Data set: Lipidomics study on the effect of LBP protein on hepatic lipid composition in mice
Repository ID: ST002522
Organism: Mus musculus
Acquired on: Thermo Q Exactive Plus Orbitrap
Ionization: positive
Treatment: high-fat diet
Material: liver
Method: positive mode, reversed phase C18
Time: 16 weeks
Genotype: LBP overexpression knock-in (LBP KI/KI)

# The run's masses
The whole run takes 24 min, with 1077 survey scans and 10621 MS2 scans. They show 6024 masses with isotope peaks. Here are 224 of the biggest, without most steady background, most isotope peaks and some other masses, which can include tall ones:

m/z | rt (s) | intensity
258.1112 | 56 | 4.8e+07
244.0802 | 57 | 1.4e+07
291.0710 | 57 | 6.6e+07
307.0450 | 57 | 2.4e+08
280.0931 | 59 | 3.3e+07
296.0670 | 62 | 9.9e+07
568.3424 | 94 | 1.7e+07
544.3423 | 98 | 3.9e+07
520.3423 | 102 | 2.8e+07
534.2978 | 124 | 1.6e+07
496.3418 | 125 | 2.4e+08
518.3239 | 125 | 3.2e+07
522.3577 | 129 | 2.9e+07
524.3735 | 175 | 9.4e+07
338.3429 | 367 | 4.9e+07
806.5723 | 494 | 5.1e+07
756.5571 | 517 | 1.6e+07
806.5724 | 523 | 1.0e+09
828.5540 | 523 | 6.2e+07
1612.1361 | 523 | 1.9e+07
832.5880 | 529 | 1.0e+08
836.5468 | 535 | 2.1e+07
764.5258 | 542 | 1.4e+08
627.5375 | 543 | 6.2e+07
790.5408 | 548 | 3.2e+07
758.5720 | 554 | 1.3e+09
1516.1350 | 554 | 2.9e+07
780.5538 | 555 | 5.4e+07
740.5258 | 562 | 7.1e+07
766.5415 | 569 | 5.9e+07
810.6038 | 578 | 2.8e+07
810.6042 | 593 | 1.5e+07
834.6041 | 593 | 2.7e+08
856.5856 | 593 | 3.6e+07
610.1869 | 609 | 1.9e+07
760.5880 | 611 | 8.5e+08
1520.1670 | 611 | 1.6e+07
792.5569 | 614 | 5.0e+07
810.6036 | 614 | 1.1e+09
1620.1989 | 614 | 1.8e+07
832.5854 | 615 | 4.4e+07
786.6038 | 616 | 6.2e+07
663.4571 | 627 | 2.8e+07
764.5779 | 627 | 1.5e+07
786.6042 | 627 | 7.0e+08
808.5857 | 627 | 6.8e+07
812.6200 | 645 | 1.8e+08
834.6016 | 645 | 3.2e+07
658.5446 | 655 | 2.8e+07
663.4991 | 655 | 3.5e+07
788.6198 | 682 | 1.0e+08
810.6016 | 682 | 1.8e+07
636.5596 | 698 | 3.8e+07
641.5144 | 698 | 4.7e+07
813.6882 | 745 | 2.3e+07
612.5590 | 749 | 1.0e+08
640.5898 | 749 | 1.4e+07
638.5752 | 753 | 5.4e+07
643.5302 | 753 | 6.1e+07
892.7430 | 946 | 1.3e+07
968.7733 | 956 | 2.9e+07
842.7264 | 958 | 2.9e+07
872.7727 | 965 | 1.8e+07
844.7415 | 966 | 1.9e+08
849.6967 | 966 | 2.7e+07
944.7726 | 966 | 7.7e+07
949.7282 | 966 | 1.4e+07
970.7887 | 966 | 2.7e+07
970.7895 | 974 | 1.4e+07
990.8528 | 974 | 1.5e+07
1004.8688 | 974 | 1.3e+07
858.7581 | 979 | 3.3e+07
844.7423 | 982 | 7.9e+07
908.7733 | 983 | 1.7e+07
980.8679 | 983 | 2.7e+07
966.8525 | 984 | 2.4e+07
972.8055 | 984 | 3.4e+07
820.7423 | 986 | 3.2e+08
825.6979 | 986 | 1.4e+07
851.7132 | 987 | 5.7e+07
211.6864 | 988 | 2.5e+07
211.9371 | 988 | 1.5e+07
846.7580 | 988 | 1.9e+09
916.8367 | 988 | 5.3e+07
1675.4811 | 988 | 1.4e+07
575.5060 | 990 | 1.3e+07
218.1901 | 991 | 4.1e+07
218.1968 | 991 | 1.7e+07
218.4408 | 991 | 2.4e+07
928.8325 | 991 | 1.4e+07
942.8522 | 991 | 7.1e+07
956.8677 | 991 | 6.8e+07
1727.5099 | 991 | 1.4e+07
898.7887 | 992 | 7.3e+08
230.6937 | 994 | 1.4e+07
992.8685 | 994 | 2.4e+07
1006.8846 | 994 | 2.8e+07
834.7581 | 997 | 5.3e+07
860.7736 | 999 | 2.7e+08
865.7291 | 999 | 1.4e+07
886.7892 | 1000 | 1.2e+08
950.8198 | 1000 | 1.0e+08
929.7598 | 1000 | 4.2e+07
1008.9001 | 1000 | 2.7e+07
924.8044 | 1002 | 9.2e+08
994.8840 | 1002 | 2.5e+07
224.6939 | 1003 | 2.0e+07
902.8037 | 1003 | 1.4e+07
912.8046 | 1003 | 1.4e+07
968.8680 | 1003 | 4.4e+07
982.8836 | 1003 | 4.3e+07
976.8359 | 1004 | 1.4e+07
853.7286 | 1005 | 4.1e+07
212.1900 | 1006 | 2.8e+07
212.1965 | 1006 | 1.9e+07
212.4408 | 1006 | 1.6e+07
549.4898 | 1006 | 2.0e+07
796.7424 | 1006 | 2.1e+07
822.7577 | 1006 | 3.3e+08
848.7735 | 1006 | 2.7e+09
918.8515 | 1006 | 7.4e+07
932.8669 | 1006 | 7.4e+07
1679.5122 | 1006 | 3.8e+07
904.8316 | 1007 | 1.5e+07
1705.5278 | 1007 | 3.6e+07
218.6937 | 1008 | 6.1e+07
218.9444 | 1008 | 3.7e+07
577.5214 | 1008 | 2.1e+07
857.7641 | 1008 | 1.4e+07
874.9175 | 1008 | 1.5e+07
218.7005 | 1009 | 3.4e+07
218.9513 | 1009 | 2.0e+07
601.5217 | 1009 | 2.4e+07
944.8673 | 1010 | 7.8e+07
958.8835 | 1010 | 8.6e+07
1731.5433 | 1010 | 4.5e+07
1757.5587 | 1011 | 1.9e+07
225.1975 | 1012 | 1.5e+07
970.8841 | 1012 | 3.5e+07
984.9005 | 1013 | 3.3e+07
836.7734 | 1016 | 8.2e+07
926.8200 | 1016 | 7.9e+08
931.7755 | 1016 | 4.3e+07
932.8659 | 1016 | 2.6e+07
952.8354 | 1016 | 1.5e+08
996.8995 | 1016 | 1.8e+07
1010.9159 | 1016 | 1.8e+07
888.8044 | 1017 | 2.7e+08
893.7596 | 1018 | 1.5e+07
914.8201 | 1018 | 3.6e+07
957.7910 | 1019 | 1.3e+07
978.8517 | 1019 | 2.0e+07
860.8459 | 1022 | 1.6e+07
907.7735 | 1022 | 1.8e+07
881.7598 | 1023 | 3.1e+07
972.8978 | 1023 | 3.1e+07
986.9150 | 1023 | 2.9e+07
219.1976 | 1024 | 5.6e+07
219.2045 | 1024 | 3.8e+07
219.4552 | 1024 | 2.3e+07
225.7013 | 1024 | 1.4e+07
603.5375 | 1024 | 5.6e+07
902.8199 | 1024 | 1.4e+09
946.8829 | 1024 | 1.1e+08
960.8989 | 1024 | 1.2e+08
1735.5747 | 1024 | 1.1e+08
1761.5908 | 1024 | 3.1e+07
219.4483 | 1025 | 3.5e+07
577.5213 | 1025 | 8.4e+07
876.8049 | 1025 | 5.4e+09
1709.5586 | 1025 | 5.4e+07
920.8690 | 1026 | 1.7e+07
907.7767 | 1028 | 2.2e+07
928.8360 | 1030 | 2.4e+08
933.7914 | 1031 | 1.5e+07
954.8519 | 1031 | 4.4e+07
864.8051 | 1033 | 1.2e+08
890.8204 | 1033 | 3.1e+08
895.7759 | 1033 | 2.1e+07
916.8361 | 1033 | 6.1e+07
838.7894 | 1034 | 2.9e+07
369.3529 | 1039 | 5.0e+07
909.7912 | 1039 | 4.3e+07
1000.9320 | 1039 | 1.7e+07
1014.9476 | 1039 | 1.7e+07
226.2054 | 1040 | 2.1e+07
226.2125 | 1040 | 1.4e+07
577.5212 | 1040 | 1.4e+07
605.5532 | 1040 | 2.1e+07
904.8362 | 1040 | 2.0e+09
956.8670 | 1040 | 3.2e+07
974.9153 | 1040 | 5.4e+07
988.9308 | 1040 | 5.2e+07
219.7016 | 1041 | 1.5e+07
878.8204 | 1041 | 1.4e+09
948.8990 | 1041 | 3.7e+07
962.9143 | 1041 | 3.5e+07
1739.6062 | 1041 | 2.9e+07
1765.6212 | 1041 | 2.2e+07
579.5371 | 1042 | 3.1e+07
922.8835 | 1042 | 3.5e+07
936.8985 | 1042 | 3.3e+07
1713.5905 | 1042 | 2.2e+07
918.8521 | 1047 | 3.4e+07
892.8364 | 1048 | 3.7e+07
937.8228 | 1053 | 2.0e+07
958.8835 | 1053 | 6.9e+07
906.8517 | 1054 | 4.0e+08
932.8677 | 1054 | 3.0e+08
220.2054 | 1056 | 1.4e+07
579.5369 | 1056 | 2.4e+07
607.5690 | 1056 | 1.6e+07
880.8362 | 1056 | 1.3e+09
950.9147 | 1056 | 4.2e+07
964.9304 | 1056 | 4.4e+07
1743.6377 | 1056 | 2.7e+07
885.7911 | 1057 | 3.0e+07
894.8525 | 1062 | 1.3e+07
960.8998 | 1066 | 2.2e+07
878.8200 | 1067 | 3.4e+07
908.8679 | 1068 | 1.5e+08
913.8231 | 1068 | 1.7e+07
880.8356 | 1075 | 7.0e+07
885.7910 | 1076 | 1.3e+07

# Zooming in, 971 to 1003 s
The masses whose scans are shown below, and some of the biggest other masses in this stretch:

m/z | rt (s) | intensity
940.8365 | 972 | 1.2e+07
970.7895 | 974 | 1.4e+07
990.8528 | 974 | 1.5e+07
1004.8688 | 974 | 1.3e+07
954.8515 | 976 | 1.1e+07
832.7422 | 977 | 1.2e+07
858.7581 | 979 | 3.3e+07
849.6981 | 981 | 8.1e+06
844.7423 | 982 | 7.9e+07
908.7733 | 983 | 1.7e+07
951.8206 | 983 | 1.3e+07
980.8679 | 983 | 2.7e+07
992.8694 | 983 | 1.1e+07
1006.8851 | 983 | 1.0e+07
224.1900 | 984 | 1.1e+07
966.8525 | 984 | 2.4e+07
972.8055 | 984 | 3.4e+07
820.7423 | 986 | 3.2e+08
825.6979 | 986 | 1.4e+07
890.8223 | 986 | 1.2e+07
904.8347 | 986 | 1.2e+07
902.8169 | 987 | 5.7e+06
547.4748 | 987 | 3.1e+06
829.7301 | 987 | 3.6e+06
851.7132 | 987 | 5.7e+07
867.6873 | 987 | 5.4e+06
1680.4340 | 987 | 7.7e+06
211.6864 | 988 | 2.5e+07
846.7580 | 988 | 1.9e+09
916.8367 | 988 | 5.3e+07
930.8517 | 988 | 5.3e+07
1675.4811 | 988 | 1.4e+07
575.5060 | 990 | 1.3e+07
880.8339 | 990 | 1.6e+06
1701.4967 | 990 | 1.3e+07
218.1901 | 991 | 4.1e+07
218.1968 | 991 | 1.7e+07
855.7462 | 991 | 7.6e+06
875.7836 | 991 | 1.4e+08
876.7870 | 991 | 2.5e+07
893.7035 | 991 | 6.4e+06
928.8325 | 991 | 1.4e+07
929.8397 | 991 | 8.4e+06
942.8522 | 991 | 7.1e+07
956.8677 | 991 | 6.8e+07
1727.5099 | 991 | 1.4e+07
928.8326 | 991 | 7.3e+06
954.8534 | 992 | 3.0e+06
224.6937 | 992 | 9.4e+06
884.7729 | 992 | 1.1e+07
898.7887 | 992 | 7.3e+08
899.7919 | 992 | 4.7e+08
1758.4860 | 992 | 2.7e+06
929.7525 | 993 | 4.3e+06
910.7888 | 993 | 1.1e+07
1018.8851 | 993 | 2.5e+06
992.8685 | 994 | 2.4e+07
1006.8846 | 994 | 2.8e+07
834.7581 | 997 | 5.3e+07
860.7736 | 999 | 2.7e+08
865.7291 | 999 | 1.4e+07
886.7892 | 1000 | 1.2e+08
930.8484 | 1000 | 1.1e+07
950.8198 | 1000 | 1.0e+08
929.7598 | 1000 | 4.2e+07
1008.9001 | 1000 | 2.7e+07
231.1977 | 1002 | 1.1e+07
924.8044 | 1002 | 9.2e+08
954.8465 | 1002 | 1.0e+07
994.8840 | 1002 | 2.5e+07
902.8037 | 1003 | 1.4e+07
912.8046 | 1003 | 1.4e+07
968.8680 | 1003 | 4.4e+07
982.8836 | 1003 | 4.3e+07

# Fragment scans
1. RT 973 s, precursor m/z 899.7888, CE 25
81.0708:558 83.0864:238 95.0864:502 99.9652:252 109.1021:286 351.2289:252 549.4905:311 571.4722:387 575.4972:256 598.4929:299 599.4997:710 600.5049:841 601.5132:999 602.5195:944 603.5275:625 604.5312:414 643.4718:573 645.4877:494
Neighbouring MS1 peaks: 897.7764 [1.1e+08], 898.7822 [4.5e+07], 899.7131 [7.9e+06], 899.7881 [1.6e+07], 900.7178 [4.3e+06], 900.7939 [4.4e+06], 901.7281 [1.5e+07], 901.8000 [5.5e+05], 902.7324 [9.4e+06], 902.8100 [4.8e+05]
Ion formula probably C56H103N2O6+. This ion alone may not settle the call.
Peak formulas, by exact mass:
- m/z 81.0708 C6H9+
- m/z 83.0864 C6H11+
- m/z 95.0864 C7H11+
- m/z 109.1021 C8H13+
- m/z 549.4905 C35H65O4+
- m/z 571.4722 C32H63N2O6+
- m/z 575.4972 C36H65NO4+•
- m/z 600.5049 C38H66NO4+
- m/z 601.5132 C38H67NO4+•
- m/z 602.5195 C38H68NO4+
- m/z 603.5275 C38H69NO4+•
- m/z 645.4877 C38H65N2O6+

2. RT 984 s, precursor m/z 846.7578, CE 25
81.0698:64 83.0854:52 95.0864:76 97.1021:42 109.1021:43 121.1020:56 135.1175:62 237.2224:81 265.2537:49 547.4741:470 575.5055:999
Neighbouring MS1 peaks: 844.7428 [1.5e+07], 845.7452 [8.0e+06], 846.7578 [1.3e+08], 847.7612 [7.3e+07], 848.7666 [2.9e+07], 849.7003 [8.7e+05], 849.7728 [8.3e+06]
Level 3: TG 50:3 | C53H96O6 | [M+NH4]+.
Peak formulas, by exact mass:
- m/z 81.0698 C6H9+
- m/z 83.0854 C6H11+
- m/z 95.0864 C7H11+
- m/z 97.1021 C7H13+
- m/z 109.1021 C8H13+
- m/z 135.1175 C10H15+
- m/z 237.2224 C16H29O+

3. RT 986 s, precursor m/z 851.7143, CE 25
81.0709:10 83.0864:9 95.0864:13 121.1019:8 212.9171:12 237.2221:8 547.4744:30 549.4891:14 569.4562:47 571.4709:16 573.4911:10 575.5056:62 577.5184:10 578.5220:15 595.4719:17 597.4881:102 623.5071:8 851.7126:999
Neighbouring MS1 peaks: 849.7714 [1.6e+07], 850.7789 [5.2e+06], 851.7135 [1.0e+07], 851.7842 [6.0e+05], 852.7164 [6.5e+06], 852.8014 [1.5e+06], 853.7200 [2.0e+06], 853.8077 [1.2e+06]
Appears at about the same time as scan 2, and the two masses fit one molecule, C53H96O6, as [M+NH4]+ there and [M+Na]+ here. So this ion is probably C53H96NaO6+.
Peak formulas, by exact mass:
- m/z 81.0709 C6H9+
- m/z 83.0864 C6H11+
- m/z 95.0864 C7H11+
- m/z 547.4744 C33H64NaO4+
- m/z 549.4891 C33H66NaO4+
- m/z 575.5056 C35H68NaO4+
- m/z 597.4881 C37H66NaO4+
- m/z 623.5071 C39H68NaO4+
- m/z 851.7126 C53H96NaO6+ precursor

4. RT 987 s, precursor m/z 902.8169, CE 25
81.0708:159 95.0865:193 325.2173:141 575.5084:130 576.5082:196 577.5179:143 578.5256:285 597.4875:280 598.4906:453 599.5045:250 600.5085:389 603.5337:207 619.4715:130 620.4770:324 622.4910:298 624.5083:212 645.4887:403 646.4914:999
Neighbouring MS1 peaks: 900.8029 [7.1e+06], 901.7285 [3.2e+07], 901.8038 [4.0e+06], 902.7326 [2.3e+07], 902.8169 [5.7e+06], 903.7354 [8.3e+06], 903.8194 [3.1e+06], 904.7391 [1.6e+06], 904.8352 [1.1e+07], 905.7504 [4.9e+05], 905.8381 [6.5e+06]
The ion is C55H109NNaO6+. This ion alone may not settle the call. The spectrum may be mixed.

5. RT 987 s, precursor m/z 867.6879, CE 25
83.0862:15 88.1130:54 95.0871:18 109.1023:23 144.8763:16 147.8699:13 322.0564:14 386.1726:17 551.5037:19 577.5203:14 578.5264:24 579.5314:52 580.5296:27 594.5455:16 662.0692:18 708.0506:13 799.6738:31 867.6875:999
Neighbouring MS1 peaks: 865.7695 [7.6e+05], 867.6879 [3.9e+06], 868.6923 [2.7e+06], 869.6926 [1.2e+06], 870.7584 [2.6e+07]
Comes out with scan 2, and the two masses fit one molecule, C53H96O6, as [M+NH4]+ there and [M+K]+ here. So this ion is probably C53H96KO6+.

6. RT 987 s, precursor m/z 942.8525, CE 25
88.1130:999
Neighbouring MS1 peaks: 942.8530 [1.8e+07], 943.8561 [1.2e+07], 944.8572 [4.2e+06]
Ion formula probably C60H112NO6+. A better scan would help confirm this.

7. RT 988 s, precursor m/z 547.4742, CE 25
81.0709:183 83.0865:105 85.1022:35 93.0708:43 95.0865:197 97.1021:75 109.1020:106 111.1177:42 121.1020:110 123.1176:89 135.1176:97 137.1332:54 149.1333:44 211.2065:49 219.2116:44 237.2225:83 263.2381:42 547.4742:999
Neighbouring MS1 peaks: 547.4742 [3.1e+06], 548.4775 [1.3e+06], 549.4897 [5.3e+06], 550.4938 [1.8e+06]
Ion formula probably C35H63O4+.
Peak formulas, by exact mass:
- m/z 81.0709 C6H9+
- m/z 83.0865 C6H11+
- m/z 85.1022 C6H13+
- m/z 93.0708 C7H9+
- m/z 95.0865 C7H11+
- m/z 97.1021 C7H13+
- m/z 109.1020 C8H13+
- m/z 111.1177 C8H15+
- m/z 123.1176 C9H15+
- m/z 135.1176 C10H15+
- m/z 137.1332 C10H17+
- m/z 149.1333 C11H17+
- m/z 211.2065 C14H27O+
- m/z 219.2116 C16H27+
- m/z 237.2225 C16H29O+
- m/z 263.2381 C18H31O+
- m/z 547.4742 C35H63O4+ precursor

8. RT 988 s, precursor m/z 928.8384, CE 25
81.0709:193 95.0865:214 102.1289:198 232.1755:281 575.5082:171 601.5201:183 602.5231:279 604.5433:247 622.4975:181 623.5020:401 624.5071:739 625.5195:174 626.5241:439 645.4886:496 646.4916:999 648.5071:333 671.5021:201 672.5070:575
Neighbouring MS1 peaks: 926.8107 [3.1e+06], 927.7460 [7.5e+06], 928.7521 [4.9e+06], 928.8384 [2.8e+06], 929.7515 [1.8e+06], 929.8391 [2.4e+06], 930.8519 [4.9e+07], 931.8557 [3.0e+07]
Ion formula probably C59H110NO6+. The spectrum may be mixed.

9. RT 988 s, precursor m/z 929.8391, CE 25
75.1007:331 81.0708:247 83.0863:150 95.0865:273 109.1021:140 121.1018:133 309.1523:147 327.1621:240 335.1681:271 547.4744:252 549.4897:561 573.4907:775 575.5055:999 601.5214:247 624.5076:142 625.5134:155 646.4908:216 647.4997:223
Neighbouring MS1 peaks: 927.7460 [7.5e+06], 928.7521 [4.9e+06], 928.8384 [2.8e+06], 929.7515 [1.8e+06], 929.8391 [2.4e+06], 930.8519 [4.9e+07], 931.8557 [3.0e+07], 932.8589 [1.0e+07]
Ion formula probably C59H110NO6+. The selected precursor is its M+1 isotope peak.

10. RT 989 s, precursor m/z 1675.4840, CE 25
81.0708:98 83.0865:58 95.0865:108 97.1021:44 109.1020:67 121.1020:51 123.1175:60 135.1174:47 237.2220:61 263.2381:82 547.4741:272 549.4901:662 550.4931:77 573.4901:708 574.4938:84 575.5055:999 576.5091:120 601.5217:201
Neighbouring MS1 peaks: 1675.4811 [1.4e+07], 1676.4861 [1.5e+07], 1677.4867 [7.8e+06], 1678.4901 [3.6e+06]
Appears at about the same time as scan 2, and the two masses fit one molecule, C53H96O6, as [M+NH4]+ there and [2M+NH4]+ here. That would make the ion C106H196NO12+.

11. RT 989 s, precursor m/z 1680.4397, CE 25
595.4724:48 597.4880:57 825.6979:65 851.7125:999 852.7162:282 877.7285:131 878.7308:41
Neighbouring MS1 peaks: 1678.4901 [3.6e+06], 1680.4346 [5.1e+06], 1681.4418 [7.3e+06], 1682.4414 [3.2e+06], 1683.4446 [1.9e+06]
Comes out with scan 2, and together they fit one molecule, C53H96O6, as [M+NH4]+ there and [2M+Na]+ here. That would make the ion C106H192NaO12+.

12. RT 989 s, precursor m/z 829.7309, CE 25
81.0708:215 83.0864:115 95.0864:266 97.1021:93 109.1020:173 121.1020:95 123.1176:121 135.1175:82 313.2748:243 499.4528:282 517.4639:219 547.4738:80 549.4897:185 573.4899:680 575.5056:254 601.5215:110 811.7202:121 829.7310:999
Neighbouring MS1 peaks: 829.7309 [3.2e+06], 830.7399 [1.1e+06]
The ion is C53H97O6+.

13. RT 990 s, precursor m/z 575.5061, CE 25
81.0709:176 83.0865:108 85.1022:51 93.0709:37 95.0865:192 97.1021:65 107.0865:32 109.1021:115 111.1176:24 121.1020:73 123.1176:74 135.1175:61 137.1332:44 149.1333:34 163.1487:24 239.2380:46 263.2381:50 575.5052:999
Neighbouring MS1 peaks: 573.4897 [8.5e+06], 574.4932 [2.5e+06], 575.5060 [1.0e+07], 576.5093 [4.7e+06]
Likely formula C37H68O5 ([M+H-H2O]+, ion C37H67O4+). Likely class: Glycerolipids.
Peak formulas, by exact mass:
- m/z 81.0709 C6H9+
- m/z 83.0865 C6H11+
- m/z 85.1022 C6H13+
- m/z 93.0709 C7H9+
- m/z 95.0865 C7H11+
- m/z 97.1021 C7H13+
- m/z 107.0865 C8H11+
- m/z 109.1021 C8H13+
- m/z 111.1176 C8H15+
- m/z 123.1176 C9H15+
- m/z 135.1175 C10H15+
- m/z 137.1332 C10H17+
- m/z 149.1333 C11H17+
- m/z 163.1487 C12H19+
- m/z 239.2380 C16H31O+
- m/z 575.5052 C37H67O4+ precursor

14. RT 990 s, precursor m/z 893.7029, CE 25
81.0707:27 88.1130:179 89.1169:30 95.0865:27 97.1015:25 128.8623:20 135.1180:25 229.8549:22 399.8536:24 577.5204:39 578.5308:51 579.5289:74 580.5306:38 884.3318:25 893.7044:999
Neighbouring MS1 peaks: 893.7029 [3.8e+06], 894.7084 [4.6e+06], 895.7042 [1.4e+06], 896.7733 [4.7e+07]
Ion formula probably C55H98KO6+. This ion alone may not settle the call.

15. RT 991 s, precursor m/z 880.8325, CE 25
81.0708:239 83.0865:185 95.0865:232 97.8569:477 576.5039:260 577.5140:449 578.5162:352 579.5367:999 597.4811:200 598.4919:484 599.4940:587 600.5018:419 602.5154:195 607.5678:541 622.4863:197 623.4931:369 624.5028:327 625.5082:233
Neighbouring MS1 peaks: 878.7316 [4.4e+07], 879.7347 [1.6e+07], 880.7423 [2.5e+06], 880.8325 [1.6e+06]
Ion formula probably C55H110NO6+. A better scan would help confirm this. The spectrum may be mixed.

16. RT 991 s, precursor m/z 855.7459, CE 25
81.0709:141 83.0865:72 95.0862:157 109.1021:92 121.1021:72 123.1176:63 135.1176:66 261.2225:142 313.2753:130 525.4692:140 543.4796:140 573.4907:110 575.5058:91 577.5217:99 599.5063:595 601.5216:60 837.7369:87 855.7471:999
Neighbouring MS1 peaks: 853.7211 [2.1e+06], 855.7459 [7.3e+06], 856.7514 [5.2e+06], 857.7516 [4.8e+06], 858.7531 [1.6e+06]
Likely formula C55H98O6 ([M+H]+, ion C55H99O6+). Likely class: Glycerolipids.
Peak formulas, by exact mass:
- m/z 81.0709 C6H9+
- m/z 83.0865 C6H11+
- m/z 95.0862 C7H11+
- m/z 109.1021 C8H13+
- m/z 123.1176 C9H15+
- m/z 135.1176 C10H15+
- m/z 261.2225 C18H29O+
- m/z 313.2753 C19H37O3+
- m/z 525.4692 C36H61O2+
- m/z 543.4796 C36H63O3+
- m/z 573.4907 C37H65O4+
- m/z 577.5217 C37H69O4+
- m/z 599.5063 C39H67O4+
- m/z 837.7369 C55H97O5+ (H2O lost)
- m/z 855.7471 C55H99O6+ precursor

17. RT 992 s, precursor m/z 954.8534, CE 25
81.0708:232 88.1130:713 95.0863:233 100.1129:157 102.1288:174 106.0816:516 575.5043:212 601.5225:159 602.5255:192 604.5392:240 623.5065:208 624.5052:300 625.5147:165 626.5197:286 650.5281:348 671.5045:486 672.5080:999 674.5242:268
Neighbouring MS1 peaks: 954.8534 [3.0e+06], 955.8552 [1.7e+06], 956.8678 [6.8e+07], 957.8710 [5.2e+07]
Ion formula probably C61H112NO6+. A better scan would help confirm this.

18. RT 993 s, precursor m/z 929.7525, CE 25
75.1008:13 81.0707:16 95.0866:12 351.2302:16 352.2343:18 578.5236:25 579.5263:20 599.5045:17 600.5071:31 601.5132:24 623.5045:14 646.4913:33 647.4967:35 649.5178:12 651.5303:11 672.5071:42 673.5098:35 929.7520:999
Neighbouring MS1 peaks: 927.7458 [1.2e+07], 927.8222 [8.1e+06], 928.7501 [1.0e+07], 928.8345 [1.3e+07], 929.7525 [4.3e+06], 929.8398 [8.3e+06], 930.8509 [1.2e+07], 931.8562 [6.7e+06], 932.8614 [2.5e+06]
Ion formula probably C59H100NaO6+. The selected precursor is its M+2 isotope peak. The spectrum may be mixed.

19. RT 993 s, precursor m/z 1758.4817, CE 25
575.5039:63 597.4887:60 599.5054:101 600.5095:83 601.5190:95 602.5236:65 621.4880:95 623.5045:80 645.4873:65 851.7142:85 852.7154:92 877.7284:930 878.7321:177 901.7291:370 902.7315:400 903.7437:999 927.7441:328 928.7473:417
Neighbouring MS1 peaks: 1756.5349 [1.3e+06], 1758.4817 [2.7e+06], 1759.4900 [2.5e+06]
The ion is C114H197O12+. This ion alone may not settle the call. Much of the strong signal is not assigned to this ion.

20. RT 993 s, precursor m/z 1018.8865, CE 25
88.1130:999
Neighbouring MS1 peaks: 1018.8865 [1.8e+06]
Ion formula probably C66H116NO6+. A better scan would help confirm this.

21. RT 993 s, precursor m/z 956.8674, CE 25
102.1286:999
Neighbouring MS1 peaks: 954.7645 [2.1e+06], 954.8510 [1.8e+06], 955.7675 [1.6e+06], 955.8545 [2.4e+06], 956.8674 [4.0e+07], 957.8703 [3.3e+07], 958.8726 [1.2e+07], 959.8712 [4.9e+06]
Ion formula probably C61H114NO6+.

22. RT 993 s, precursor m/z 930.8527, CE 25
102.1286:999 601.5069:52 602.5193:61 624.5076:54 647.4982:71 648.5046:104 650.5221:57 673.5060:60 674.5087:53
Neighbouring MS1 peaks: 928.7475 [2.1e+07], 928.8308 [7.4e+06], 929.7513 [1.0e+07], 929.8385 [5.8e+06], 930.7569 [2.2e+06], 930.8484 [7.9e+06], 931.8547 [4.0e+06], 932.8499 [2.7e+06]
Ion formula probably C59H112NO6+. Likely class: Glycerolipids.
Peak formulas, by exact mass:
- m/z 602.5193 C38H68NO4+

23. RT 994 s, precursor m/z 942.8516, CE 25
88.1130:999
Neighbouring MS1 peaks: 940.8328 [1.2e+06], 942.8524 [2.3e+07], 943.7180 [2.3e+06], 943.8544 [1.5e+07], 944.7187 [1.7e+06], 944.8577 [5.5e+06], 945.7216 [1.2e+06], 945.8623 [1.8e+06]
The ion is C60H112NO6+.

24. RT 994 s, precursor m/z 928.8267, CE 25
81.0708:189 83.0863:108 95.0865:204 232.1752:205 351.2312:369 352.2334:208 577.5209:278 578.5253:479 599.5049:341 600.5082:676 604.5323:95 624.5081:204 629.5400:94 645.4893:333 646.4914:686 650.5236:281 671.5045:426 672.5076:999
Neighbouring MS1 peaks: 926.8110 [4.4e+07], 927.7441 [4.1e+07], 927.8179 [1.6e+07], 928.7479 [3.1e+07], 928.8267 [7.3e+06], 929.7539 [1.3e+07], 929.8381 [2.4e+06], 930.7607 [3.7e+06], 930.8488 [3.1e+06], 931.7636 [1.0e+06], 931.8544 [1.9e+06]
Ion formula probably C59H108NO6+. The selected precursor is its M+2 isotope peak. The spectrum may be mixed.

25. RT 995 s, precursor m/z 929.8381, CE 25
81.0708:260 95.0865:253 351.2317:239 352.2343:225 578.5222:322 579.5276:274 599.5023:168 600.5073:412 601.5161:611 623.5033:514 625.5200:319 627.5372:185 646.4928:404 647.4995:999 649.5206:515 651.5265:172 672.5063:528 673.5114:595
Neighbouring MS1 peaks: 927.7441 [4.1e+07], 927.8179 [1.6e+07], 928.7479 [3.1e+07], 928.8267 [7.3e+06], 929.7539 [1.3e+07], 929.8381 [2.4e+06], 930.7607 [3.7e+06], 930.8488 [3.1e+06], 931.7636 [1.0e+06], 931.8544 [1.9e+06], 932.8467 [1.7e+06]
Ion formula probably C59H110NO6+. The selected precursor is its M+1 isotope peak. The spectrum may be mixed.

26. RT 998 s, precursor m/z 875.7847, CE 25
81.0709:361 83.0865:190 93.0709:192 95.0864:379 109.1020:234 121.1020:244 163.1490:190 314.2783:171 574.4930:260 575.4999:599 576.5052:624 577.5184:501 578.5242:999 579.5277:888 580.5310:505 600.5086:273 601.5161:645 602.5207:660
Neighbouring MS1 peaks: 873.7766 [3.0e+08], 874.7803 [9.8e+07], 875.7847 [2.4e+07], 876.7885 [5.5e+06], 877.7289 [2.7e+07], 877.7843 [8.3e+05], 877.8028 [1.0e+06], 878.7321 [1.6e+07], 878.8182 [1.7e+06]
Ion formula probably C54H103N2O6+.
Possible structures for C54H99NO6 [M+NH4]+ (probability):
- CCCCCC=CCC=CCCCCCCCC(=O)OC(COC(=O)CCCCCCCC=CCCCCCCCN)COC(=O)CCCCCCCCCCCCCCC (in silico) (0.07)
- CCCCCC=CCC=CCCCCCCCC(=O)OCC(COC(=O)CCCCCCCC=CCCCCCCCN)OC(=O)CCCCCCCCCCCCCCC (in silico) (0.04)
- none of these (0.89)
Peak formulas, by exact mass:
- m/z 81.0709 C6H9+
- m/z 83.0865 C6H11+
- m/z 93.0709 C7H9+
- m/z 95.0864 C7H11+
- m/z 109.1020 C8H13+
- m/z 163.1490 C12H19+
- m/z 576.5052 C36H66NO4+
- m/z 577.5184 C32H69N2O6+
- m/z 602.5207 C38H68NO4+

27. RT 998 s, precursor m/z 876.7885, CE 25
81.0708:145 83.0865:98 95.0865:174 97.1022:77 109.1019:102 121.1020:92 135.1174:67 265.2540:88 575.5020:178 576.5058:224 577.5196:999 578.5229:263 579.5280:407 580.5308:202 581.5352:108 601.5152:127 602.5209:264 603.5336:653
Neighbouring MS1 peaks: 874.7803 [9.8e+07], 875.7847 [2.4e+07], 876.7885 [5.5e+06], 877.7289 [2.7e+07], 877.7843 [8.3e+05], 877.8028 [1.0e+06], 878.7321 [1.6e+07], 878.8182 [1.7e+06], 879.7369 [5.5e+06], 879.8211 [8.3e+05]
By mass alone: 135.1174 C10H15+, 109.1019 C8H13+, 97.1022 C7H13+, 95.0865 C7H11+, 83.0865 C6H11+, 81.0708 C6H9+. No confident formula. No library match.

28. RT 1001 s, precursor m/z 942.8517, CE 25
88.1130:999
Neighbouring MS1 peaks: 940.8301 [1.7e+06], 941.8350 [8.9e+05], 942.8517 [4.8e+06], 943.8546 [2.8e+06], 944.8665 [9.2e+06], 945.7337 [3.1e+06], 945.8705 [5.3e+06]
Ion formula probably C60H112NO6+. A better scan would help confirm this.

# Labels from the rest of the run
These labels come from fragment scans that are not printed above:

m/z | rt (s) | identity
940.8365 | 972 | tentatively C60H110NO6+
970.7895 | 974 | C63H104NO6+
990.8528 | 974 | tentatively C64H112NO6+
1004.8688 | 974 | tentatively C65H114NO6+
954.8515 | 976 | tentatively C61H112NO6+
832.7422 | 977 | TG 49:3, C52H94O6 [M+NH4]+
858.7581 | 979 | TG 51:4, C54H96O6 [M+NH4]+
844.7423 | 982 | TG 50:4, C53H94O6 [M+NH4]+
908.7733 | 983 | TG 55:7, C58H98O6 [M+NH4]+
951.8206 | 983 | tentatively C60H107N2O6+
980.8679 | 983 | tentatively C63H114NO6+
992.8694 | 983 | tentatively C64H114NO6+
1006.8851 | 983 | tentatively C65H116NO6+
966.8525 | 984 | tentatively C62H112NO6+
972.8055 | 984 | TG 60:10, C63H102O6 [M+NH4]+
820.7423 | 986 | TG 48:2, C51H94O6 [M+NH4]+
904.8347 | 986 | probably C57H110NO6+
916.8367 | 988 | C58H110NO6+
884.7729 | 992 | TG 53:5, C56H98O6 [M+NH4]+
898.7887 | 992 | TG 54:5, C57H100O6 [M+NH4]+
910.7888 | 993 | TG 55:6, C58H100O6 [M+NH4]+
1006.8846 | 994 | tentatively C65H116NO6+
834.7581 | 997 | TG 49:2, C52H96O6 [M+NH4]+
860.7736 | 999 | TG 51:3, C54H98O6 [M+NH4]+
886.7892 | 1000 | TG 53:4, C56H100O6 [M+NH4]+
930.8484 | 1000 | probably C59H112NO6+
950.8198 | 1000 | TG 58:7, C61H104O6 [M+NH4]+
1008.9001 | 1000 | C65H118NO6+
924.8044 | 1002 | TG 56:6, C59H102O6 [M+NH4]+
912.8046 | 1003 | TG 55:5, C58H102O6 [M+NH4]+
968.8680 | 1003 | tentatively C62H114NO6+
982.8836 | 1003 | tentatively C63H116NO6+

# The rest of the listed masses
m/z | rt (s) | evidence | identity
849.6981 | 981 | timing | probably [M+Na]+ of the molecule that gives 844.7423 (TG 50:4)
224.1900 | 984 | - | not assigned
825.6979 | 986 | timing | probably [M+Na]+ of the molecule that gives 820.7423 (TG 48:2)
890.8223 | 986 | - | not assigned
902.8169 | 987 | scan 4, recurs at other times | probably C55H109NNaO6+ (the spectrum may be mixed) (perhaps background, or a peak's tail)
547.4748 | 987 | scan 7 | tentatively C35H63O4+
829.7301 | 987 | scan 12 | probably C53H97O6+
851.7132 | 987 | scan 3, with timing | probably [M+Na]+ of the molecule that gives 846.7580 (TG 50:3)
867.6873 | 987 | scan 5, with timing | probably [M+K]+ of the molecule that gives 846.7580 (TG 50:3)
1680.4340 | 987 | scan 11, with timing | probably [2M+Na]+ of the molecule that gives 846.7580 (TG 50:3)
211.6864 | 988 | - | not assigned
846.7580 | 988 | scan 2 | TG 50:3, C53H96O6 [M+NH4]+
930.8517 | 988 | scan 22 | tentatively C59H112NO6+
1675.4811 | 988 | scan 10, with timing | probably [2M+NH4]+ of the molecule that gives 846.7580 (TG 50:3)
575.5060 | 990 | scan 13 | probably C37H68O5 [M+H-H2O]+
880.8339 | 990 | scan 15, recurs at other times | tentatively C55H110NO6+ (the spectrum may be mixed) (perhaps background, or a peak's tail)
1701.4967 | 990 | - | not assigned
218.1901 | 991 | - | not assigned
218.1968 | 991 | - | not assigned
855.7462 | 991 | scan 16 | probably C55H98O6 [M+H]+
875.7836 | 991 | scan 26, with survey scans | probably an isotope peak of 872.7736, and not the ion that its scan alone suggests
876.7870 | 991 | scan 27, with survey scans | probably an isotope peak of 872.7736
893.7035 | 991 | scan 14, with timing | probably [M+K]+ of the molecule that gives 855.7462 (C55H98O6)
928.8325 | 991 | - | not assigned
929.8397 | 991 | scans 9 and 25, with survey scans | probably an isotope peak of 928.8325
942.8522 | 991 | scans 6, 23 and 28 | tentatively C60H112NO6+
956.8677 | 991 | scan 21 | tentatively C61H114NO6+
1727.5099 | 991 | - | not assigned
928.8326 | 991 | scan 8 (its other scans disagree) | tentatively C59H110NO6+ (the spectrum may be mixed)
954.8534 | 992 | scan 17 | tentatively C61H112NO6+
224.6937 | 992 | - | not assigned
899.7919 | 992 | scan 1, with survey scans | probably an isotope peak of 898.7887, and not the ion that its scan alone suggests
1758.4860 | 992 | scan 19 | probably C114H197O12+ (the spectrum may be mixed)
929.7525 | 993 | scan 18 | perhaps an isotope peak of C59H100NaO6+
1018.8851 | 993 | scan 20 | tentatively C66H116NO6+
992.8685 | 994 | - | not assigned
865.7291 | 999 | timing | probably [M+Na]+ of the molecule that gives 860.7736 (TG 51:3)
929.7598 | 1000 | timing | probably [M+Na]+ of the molecule that gives 924.8044 (TG 56:6)
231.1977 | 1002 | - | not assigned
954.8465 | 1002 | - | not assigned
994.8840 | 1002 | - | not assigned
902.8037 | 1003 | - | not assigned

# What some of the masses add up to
- At 982 s, 2 masses probably come from one molecule, TG 50:4 (C53H94O6): 844.7423 [M+NH4]+ and 849.6981 [M+Na]+.
- At 986 s, 2 masses probably come from one molecule, TG 48:2 (C51H94O6): 820.7423 [M+NH4]+ and 825.6979 [M+Na]+.
- At 988 s, 5 masses probably come from one molecule, TG 50:3 (C53H96O6): 846.7580 [M+NH4]+, 851.7132 [M+Na]+, 867.6873 [M+K]+, 1680.4340 [2M+Na]+ and 1675.4811 [2M+NH4]+.
- At 991 s, 2 masses probably come from one molecule, C55H98O6: 855.7462 [M+H]+ and 893.7035 [M+K]+.
- At 999 s, 2 masses probably come from one molecule, TG 51:3 (C54H98O6): 860.7736 [M+NH4]+ and 865.7291 [M+Na]+.
- At 1002 s, 2 masses probably come from one molecule, TG 56:6 (C59H102O6): 924.8044 [M+NH4]+ and 929.7598 [M+Na]+.